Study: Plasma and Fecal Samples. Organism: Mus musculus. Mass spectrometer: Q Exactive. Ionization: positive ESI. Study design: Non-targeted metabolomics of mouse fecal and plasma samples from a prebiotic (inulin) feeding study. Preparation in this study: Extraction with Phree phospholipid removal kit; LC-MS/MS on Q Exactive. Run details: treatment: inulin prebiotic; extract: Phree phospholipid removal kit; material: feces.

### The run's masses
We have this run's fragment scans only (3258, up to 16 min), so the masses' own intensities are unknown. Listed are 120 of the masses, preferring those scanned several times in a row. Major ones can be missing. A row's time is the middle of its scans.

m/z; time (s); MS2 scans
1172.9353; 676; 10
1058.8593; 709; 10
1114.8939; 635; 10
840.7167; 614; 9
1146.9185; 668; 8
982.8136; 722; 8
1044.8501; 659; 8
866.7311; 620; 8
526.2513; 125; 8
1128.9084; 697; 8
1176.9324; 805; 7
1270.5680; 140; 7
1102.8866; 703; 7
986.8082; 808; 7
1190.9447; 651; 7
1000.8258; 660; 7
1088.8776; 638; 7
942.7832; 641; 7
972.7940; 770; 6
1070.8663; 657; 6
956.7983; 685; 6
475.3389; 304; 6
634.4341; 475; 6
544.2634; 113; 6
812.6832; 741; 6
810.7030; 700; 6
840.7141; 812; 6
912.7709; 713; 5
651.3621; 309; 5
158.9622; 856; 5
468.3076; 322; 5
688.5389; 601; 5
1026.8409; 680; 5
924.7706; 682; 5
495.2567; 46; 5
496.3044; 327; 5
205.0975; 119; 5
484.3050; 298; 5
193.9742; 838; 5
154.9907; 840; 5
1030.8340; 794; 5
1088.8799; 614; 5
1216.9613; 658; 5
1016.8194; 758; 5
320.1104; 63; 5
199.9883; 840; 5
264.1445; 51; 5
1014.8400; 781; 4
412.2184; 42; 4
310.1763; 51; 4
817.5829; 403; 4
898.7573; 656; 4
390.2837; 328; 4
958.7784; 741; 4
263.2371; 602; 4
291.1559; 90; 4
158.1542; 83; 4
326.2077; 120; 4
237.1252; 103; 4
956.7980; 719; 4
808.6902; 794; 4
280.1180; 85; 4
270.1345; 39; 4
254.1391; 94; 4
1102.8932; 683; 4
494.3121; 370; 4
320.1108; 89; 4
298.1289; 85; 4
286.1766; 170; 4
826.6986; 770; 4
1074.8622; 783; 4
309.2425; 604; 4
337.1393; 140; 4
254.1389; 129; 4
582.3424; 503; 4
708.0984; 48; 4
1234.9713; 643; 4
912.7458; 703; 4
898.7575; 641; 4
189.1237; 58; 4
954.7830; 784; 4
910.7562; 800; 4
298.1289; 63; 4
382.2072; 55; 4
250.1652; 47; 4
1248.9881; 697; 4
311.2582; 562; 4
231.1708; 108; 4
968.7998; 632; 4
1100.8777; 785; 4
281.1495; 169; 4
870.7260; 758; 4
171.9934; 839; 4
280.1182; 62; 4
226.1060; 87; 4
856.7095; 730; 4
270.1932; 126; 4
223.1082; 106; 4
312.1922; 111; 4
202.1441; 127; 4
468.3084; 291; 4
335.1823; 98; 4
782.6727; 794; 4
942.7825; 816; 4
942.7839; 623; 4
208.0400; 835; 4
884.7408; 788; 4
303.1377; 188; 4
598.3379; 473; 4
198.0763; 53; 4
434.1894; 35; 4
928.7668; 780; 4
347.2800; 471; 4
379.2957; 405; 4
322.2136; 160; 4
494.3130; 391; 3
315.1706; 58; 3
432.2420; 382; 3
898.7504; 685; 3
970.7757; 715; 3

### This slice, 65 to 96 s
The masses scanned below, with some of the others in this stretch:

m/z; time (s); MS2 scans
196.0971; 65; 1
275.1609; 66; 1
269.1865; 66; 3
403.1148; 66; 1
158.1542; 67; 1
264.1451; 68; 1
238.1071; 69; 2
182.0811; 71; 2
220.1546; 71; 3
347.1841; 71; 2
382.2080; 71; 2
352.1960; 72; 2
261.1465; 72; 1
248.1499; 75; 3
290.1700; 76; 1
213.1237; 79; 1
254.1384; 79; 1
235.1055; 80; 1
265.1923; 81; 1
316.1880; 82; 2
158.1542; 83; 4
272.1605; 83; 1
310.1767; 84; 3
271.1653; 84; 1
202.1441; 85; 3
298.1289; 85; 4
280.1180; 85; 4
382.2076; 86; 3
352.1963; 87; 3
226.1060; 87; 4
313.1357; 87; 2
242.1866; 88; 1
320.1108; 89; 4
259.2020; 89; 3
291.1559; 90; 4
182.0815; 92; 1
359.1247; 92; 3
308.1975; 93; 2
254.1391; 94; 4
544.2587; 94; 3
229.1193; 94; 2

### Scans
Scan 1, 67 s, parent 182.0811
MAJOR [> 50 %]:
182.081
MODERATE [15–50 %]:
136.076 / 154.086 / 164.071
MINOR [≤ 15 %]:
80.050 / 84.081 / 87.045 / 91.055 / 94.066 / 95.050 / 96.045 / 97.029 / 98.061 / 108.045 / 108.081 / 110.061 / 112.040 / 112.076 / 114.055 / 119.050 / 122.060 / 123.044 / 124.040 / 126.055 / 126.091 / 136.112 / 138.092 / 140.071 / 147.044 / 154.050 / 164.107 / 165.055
Ion formula C9H12NO3+; adduct and structure open. Confidence 0.99.
Peak formulas, by exact mass:
  182.081 C9H12NO3+ (precursor)
  165.055 C9H9O3+ (NH3 lost)
  164.071 C9H10NO2+ (H2O lost)
  154.086 C8H12NO2+ (CO lost)
  154.050 C7H8NO3+ (C2H4 lost)
  140.071 C7H10NO2+ (C2H2O lost)
  138.092 C8H12NO+ (CO2 lost)
  136.076 C8H10NO+ (CH2O2 lost)
  126.091 C7H12NO+ (C2O2 lost)
  126.055 C6H8NO2+ (C3H4O lost)
  123.044 C7H7O2+ (C2H5NO lost)
  122.060 C7H8NO+ (C2H4O2 lost)
  114.055 C5H8NO2+ (C4H4O lost)
  112.076 C6H10NO+ (C3H2O2 lost)
  112.040 C5H6NO2+ (C4H6O lost)
  110.061 C6H8NO+ (C3H4O2 lost)
  108.081 C7H10N+ (C2H2O3 lost)
  108.045 C6H6NO+ (C3H6O2 lost)
  98.061 C5H8NO+ (C4H4O2 lost)
  94.066 C6H8N+ (C3H4O3 lost)
  87.045 C4H7O2+ (C5H5NO lost)

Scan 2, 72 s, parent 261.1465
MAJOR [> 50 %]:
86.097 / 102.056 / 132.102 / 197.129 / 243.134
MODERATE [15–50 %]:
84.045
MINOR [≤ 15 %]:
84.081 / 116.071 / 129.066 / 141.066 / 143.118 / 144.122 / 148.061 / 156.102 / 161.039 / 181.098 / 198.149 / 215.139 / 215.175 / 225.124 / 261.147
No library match. Formula: undetermined. By mass alone: 156.102 C8H14NO2+, 141.066 C6H9N2O2+, 132.102 C6H14NO2+, 129.066 C5H9N2O2+, 102.056 C4H8NO2+, 86.097 C5H12N+, 84.081 C5H10N+, 84.045 C4H6NO+. Commonly read as 86.097 (leucine or isoleucine immonium), 84.045 (glutamate or glutamine fragment), though other structures fit.

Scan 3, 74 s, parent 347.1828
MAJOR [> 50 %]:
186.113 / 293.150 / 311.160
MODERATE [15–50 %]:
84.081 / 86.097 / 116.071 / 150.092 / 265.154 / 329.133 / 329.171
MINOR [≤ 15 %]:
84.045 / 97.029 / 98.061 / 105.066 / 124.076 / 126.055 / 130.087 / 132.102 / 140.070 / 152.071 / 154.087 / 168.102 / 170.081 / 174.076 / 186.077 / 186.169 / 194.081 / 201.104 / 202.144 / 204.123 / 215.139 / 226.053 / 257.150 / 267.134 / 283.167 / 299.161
C15H27N2O7+; most likely C15H26N2O7 as [M+H]+. No structure assigned. Confidence 0.72.
Peak formulas, by exact mass:
  329.171 C15H25N2O6+ (H2O lost)
  311.160 C15H23N2O5+ (2 H2O lost)
  299.161 C14H23N2O5+ (CH4O2 lost)
  293.150 C15H21N2O4+ (3 H2O lost)
  283.167 C14H23N2O4+ (CH2O2 + H2O lost)
  267.134 C13H19N2O4+
  265.154 C14H21N2O3+
  257.150 C12H21N2O4+ (C3H6O3 lost)
  215.139 C10H19N2O3+
  204.123 C9H18NO4+
  202.144 C10H20NO3+
  201.104 C12H13N2O+
  186.113 C9H16NO3+
  186.077 C8H12NO4+
  174.076 C7H12NO4+
  170.081 C8H12NO3+
  168.102 C9H14NO2+
  154.087 C8H12NO2+
  152.071 C8H10NO2+
  150.092 C9H12NO+
  140.070 C7H10NO2+
  132.102 C6H14NO2+
  130.087 C6H12NO2+
  126.055 C6H8NO2+
  124.076 C7H10NO+
  116.071 C5H10NO2+
  105.066 C3H9N2O2+
  98.061 C5H8NO+
  97.029 C5H5O2+
  86.097 C5H12N+
  84.081 C5H10N+
  84.045 C4H6NO+

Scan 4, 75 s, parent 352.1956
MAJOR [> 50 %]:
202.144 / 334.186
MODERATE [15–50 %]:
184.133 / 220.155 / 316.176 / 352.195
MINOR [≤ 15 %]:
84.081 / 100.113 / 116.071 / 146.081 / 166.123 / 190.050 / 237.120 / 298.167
C15H30NO8+; most likely C15H29NO8 as [M+H]+. No structure assigned. Confidence 0.95.
Peak formulas, by exact mass:
  352.195 C15H30NO8+ (precursor)
  334.186 C15H28NO7+ (H2O lost)
  316.176 C15H26NO6+ (2 H2O lost)
  298.167 C15H24NO5+ (3 H2O lost)
  220.155 C10H22NO4+
  202.144 C10H20NO3+
  190.050 C10H8NO3+
  184.133 C10H18NO2+
  166.123 C10H16NO+
  146.081 C6H12NO3+
  100.113 C6H14N+
  84.081 C5H10N+

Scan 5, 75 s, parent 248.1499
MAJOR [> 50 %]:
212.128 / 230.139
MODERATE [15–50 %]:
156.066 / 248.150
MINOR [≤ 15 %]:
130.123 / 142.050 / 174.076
C11H22NO5+; most likely C11H21NO5 as [M+H]+. No structure assigned. Confidence 0.75.
Peak formulas, by exact mass:
  248.150 C11H22NO5+ (precursor)
  230.139 C11H20NO4+ (H2O lost)
  212.128 C11H18NO3+ (2 H2O lost)
  174.076 C7H12NO4+ (C4H10O lost)
  130.123 C7H16NO+

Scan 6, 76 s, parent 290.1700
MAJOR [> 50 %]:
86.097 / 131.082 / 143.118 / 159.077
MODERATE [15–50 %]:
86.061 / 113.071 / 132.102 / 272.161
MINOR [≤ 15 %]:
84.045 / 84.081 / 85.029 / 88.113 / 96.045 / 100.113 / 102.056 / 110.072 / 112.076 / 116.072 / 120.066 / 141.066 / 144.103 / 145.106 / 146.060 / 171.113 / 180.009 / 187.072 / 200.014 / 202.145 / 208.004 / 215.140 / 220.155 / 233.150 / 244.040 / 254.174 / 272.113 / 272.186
C12H24N3O5+; most likely C12H23N3O5 as [M+H]+. No structure assigned. Confidence 0.95. Class: Carboxylic acids and derivatives.
Possible structures for C12H23N3O5 [M+H]+ (probability):
  Gly-Thr-Leu, CC(C)CC(NC(=O)C(NC(=O)CN)C(C)O)C(=O)O, p=0.12
  Ser-Ala-Leu, CC(C)CC(NC(=O)C(C)NC(=O)C(N)CO)C(=O)O, p=0.03
  none of these, p=0.85
Peak formulas, by exact mass:
  272.161 C12H22N3O4+ (H2O lost)
  233.150 C10H21N2O4+ (C2H3NO lost)
  220.155 C10H22NO4+ (C2H2N2O lost)
  215.140 C10H19N2O3+ (C2H5NO2 lost)
  171.113 C8H15N2O2+
  159.077 C6H11N2O3+
  146.060 C9H8NO+
  144.103 C7H14NO2+
  143.118 C7H15N2O+
  141.066 C6H9N2O2+
  132.102 C6H14NO2+
  131.082 C5H11N2O2+
  120.066 C4H10NO3+
  116.072 C5H10NO2+
  113.071 C5H9N2O+
  112.076 C6H10NO+
  96.045 C5H6NO+
  88.113 C5H14N+
  86.097 C5H12N+
  86.061 C4H8NO+
  85.029 C4H5O2+
  84.081 C5H10N+
  84.045 C4H6NO+

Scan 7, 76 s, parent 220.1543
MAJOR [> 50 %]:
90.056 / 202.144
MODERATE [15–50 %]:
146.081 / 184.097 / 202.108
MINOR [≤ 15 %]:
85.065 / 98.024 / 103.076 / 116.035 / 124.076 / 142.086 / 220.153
Ion formula C10H22NO4+; adduct and structure open. Confidence 1.00.
Peak formulas, by exact mass:
  220.153 C10H22NO4+ (precursor)
  202.144 C10H20NO3+ (H2O lost)
  146.081 C6H12NO3+ (C4H10O lost)
  142.086 C7H12NO2+
  124.076 C7H10NO+
  116.035 C4H6NO3+
  103.076 C5H11O2+
  98.024 C4H4NO2+
  90.056 C3H8NO2+
  85.065 C5H9O+

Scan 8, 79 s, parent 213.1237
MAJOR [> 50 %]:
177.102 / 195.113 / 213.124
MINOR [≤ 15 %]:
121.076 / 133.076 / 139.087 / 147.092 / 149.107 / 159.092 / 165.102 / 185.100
Ion formula C10H17N2O3+; adduct and structure open. Confidence 1.00.
Peak formulas, by exact mass:
  213.124 C10H17N2O3+ (precursor)
  195.113 C10H15N2O2+ (H2O lost)
  177.102 C10H13N2O+ (2 H2O lost)
  165.102 C9H13N2O+ (CH4O2 lost)
  159.092 C10H11N2+ (3 H2O lost)
  149.107 C9H13N2+ (CH2O2 + H2O lost)
  147.092 C9H11N2+
  133.076 C8H9N2+
  121.076 C7H9N2+ (C3H8O3 lost)

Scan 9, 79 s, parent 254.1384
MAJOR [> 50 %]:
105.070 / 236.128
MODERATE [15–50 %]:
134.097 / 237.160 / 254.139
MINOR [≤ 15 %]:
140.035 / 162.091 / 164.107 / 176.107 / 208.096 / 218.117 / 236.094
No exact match. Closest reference: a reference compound, OCC(O)C(O)C(O)CNCCc1ccccc1 ([M+H]+ 256.1543), shifted by -2.0157 (-H2). Likely C13H19NO4, observed as [M+H]+. Most simply two fewer hydrogens (one more ring or double bond), position undetermined. The link is tentative.
Peak formulas, by exact mass:
  254.139 C13H20NO4+ (precursor)
  236.128 C13H18NO3+ (H2O lost)
  218.117 C13H16NO2+ (2 H2O lost)
  164.107 C10H14NO+ (C3H6O3 lost)
  162.091 C10H12NO+ (C3H8O3 lost)
  134.097 C9H12N+
  105.070 C8H9+

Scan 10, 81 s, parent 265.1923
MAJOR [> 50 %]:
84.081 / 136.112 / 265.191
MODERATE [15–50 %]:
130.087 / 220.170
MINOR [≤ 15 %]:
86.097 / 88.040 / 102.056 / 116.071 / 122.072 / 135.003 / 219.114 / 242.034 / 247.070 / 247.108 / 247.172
Ion formula C15H25N2O2+; adduct and structure open. Confidence 0.99.
Peak formulas, by exact mass:
  265.191 C15H25N2O2+ (precursor)
  220.170 C14H22NO+ (CH3NO lost)
  136.112 C9H14N+
  130.087 C6H12NO2+
  88.040 C3H6NO2+
  86.097 C5H12N+
  84.081 C5H10N+

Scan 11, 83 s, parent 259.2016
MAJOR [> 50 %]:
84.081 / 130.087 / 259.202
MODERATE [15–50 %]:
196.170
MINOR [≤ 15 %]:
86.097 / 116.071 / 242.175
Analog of Lys-C8:0 (CCCCCCCC(=O)NC(CCCCN)C(=O)O); mass difference -14.0157, -CH2. Likely C13H26N2O3, observed as [M+H]+. Suggests one CH2 fewer (demethylated form or lower homolog). The scaffold is a hypothesis.
Peak formulas, by exact mass:
  259.202 C13H27N2O3+ (precursor)
  242.175 C13H24NO3+ (NH3 lost)
  196.170 C12H22NO+ (CH5NO2 lost)
  130.087 C6H12NO2+
  116.071 C5H10NO2+
  86.097 C5H12N+
  84.081 C5H10N+

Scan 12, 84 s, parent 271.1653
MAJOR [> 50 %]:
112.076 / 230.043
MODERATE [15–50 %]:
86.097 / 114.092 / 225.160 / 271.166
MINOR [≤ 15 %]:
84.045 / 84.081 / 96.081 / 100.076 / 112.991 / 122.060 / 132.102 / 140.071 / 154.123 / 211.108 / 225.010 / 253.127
C13H23N2O4+; most likely C13H22N2O4 as [M+H]+. No structure assigned. Confidence 0.95.
Peak formulas, by exact mass:
  271.166 C13H23N2O4+ (precursor)
  225.160 C12H21N2O2+ (CH2O2 lost)
  154.123 C9H16NO+
  140.071 C7H10NO2+
  122.060 C7H8NO+
  114.092 C6H12NO+
  112.076 C6H10NO+
  100.076 C5H10NO+
  96.081 C6H10N+
  86.097 C5H12N+
  84.081 C5H10N+
  84.045 C4H6NO+

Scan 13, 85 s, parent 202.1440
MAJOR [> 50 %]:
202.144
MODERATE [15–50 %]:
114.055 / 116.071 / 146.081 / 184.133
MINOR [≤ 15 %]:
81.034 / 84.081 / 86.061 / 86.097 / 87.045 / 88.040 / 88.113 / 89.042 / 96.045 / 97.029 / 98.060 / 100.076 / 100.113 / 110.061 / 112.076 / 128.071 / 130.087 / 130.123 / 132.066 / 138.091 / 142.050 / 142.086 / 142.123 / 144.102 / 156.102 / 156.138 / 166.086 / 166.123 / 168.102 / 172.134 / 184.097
Ion formula C10H20NO3+; adduct and structure open. Confidence 0.99.
Peak formulas, by exact mass:
  202.144 C10H20NO3+ (precursor)
  184.133 C10H18NO2+ (H2O lost)
  172.134 C9H18NO2+ (CH2O lost)
  168.102 C9H14NO2+
  166.123 C10H16NO+ (2 H2O lost)
  156.138 C9H18NO+ (CH2O2 lost)
  156.102 C8H14NO2+ (C2H6O lost)
  146.081 C6H12NO3+ (C4H8 lost)
  144.102 C7H14NO2+ (C3H6O lost)
  142.123 C8H16NO+ (C2H4O2 lost)
  142.086 C7H12NO2+ (C3H8O lost)
  138.091 C8H12NO+
  132.066 C5H10NO3+ (C5H10 lost)
  130.123 C7H16NO+ (C3H4O2 lost)
  130.087 C6H12NO2+ (C4H8O lost)
  128.071 C6H10NO2+ (C4H10O lost)
  116.071 C5H10NO2+ (C5H10O lost)
  114.055 C5H8NO2+ (C5H12O lost)
  112.076 C6H10NO+ (C4H10O2 lost)
  110.061 C6H8NO+
  100.113 C6H14N+
  100.076 C5H10NO+
  98.060 C5H8NO+
  97.029 C5H5O2+
  96.045 C5H6NO+
  88.113 C5H14N+
  88.040 C3H6NO2+
  87.045 C4H7O2+
  86.097 C5H12N+
  86.061 C4H8NO+
  84.081 C5H10N+

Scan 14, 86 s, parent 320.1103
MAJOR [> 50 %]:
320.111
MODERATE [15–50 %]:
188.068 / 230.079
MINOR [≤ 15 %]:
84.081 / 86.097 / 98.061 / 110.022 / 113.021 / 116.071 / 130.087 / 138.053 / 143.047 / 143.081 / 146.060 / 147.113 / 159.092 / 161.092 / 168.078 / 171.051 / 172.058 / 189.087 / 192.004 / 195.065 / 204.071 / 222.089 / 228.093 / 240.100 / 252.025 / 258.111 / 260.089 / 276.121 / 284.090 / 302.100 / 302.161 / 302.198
C14H19NNaO6+; most likely C14H19NO6 as [M+Na]+. No structure assigned. Confidence 0.95.
Possible structures for C14H19NO6 [M+Na]+ (probability):
  O=C(O)C(Cc1ccccc1)NCC(=O)C(O)C(O)CO, p=0.09
  O=CC(NC(Cc1ccccc1)C(=O)O)C(O)C(O)CO (in silico), p=0.09
  none of these, p=0.82
Peak formulas, by exact mass:
  320.111 C14H19NNaO6+ (precursor)
  302.100 C14H17NNaO5+ (H2O lost)
  276.121 C13H19NNaO4+ (CO2 lost)
  260.089 C12H15NNaO4+ (C2H4O2 lost)
  258.111 C13H17NNaO3+ (CH2O3 lost)
  240.100 C13H15NNaO2+ (CH4O4 lost)
  230.079 C11H13NNaO3+ (C3H6O3 lost)
  195.065 C10H11O4+
  192.004 C7H5NaO5+•
  188.068 C9H11NNaO2+
  172.058 C5H11NNaO4+
  146.060 C9H8NO+
  143.047 C8H8NaO+
  130.087 C6H12NO2+
  116.071 C5H10NO2+
  113.021 C3H6NaO3+
  86.097 C5H12N+
  84.081 C5H10N+

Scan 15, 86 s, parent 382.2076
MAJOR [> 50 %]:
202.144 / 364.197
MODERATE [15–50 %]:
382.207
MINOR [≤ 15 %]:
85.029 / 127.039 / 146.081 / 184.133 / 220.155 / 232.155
C16H32NO9+; most likely C16H31NO9 as [M+H]+. No structure assigned. Confidence 0.94. Class: Organooxygen compounds.
Peak formulas, by exact mass:
  382.207 C16H32NO9+ (precursor)
  364.197 C16H30NO8+ (H2O lost)
  232.155 C11H22NO4+
  220.155 C10H22NO4+
  202.144 C10H20NO3+
  184.133 C10H18NO2+
  146.081 C6H12NO3+
  127.039 C6H7O3+
  85.029 C4H5O2+

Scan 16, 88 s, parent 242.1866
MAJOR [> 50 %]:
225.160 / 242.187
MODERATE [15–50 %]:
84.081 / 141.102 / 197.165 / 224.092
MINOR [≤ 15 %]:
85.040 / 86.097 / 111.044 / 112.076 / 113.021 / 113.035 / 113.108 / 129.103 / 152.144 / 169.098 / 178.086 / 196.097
C12H24N3O2+; most likely C12H23N3O2 as [M+H]+. No structure assigned. Confidence 0.71.
Possible structures for C12H23N3O2 [M+H]+ (probability):
  3-(4-aminobutyl)-6-(2-methylpropyl)piperazine-2,5-dione, CC(C)CC1NC(=O)C(CCCCN)NC1=O, p=0.40
  3-(4-aminobutyl)-6-[(2S)-butan-2-yl]piperazine-2,5-dione, CCC(C)C1NC(=O)C(CCCCN)NC1=O (in silico), p=0.10
  none of these, p=0.50
Peak formulas, by exact mass:
  242.187 C12H24N3O2+ (precursor)
  225.160 C12H21N2O2+ (NH3 lost)
  197.165 C11H21N2O+ (CH3NO lost)
  169.098 C8H13N2O2+ (C4H11N lost)
  141.102 C7H13N2O+
  129.103 C6H13N2O+
  113.108 C6H13N2+
  113.035 C4H5N2O2+
  112.076 C6H10NO+
  111.044 C6H7O2+
  86.097 C5H12N+
  85.040 C3H5N2O+
  84.081 C5H10N+

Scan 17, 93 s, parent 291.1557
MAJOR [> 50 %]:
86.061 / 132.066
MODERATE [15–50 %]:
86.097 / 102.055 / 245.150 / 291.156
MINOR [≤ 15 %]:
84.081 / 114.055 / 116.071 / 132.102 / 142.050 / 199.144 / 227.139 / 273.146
C12H23N2O6+; most likely C12H22N2O6 as [M+H]+. No structure assigned. Confidence 1.00.
Possible structures for C12H22N2O6 [M+H]+ (probability):
  CCC(C)C(NC(=O)CNC(C(=O)O)C(C)O)C(=O)O (in silico), p=0.07
  CC(C)CC(NC(=O)CNC(C(=O)O)C(C)O)C(=O)O (in silico), p=0.06
  none of these, p=0.87
Peak formulas, by exact mass:
  291.156 C12H23N2O6+ (precursor)
  273.146 C12H21N2O5+ (H2O lost)
  245.150 C11H21N2O4+ (CH2O2 lost)
  227.139 C11H19N2O3+ (CH2O2 + H2O lost)
  199.144 C10H19N2O2+ (C2H4O4 lost)
  142.050 C6H8NO3+
  132.102 C6H14NO2+
  132.066 C5H10NO3+
  116.071 C5H10NO2+
  114.055 C5H8NO2+
  102.055 C4H8NO2+
  86.097 C5H12N+
  86.061 C4H8NO+
  84.081 C5H10N+

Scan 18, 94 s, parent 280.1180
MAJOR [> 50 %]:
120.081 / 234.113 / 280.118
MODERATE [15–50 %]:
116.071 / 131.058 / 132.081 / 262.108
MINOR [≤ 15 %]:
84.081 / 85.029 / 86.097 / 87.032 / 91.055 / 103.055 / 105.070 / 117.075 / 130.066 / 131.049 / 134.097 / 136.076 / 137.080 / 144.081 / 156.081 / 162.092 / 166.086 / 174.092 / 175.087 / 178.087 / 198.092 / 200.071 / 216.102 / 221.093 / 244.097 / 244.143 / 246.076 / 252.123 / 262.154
Best ion formula, uncertain: C14H18NO5+. Confidence 0.53.
Peak formulas, by exact mass:
  280.118 C14H18NO5+ (precursor)
  262.108 C14H16NO4+ (H2O lost)
  252.123 C13H18NO4+ (CO lost)
  246.076 C13H12NO4+
  244.097 C14H14NO3+ (2 H2O lost)
  234.113 C13H16NO3+ (CH2O2 lost)
  216.102 C13H14NO2+ (CH2O2 + H2O lost)
  200.071 C12H10NO2+
  198.092 C13H12NO+
  178.087 C10H12NO2+
  174.092 C11H12NO+
  166.086 C9H12NO2+
  162.092 C10H12NO+
  156.081 C11H10N+
  144.081 C10H10N+
  136.076 C8H10NO+
  132.081 C9H10N+
  131.049 C9H7O+
  130.066 C9H8N+
  120.081 C8H10N+
  116.071 C5H10NO2+
  105.070 C8H9+
  103.055 C8H7+
  91.055 C7H7+
  85.029 C4H5O2+
  84.081 C5H10N+

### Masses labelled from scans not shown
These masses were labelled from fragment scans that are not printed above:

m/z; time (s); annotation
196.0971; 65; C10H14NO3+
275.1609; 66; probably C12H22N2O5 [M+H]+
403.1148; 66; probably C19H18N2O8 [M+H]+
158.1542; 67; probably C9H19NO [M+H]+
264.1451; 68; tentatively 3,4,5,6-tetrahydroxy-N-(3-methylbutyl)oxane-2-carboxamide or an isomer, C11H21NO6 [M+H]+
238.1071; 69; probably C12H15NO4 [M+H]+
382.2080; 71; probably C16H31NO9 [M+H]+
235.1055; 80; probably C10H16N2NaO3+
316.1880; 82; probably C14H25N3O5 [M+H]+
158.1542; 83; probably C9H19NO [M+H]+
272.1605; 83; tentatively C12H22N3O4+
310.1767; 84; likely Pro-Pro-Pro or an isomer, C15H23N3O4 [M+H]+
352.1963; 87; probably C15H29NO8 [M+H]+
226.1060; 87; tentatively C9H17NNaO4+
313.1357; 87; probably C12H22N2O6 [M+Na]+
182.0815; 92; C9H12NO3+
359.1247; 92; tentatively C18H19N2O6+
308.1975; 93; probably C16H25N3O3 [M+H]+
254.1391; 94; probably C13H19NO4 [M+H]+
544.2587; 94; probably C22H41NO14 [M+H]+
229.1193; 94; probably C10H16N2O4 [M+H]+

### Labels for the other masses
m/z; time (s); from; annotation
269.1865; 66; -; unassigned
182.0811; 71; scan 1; C9H12NO3+
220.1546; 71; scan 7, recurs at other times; C10H22NO4+ (perhaps background, or a peak's tail)
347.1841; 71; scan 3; probably C15H26N2O7 [M+H]+
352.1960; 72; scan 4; probably C15H29NO8 [M+H]+
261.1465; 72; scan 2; unassigned
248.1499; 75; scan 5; probably C11H21NO5 [M+H]+
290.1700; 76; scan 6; probably C12H23N3O5 [M+H]+
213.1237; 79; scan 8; C10H17N2O3+
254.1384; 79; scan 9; probably C13H19NO4 [M+H]+
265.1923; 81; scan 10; C15H25N2O2+
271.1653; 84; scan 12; probably C13H22N2O4 [M+H]+
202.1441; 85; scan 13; C10H20NO3+
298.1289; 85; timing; probably [M+H]+ of the molecule that gives 320.1108 (C14H19NO6)
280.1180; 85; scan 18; tentatively C14H18NO5+
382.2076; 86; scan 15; probably C16H31NO9 [M+H]+
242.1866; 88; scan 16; probably C12H23N3O2 [M+H]+
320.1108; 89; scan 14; probably C14H19NO6 [M+Na]+
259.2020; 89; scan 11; probably C13H26N2O3 [M+H]+
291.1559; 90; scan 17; probably C12H22N2O6 [M+H]+

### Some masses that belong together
- At 89 s, 2 masses probably come from one molecule, C14H19NO6: 320.1108 [M+Na]+ and 298.1289 [M+H]+.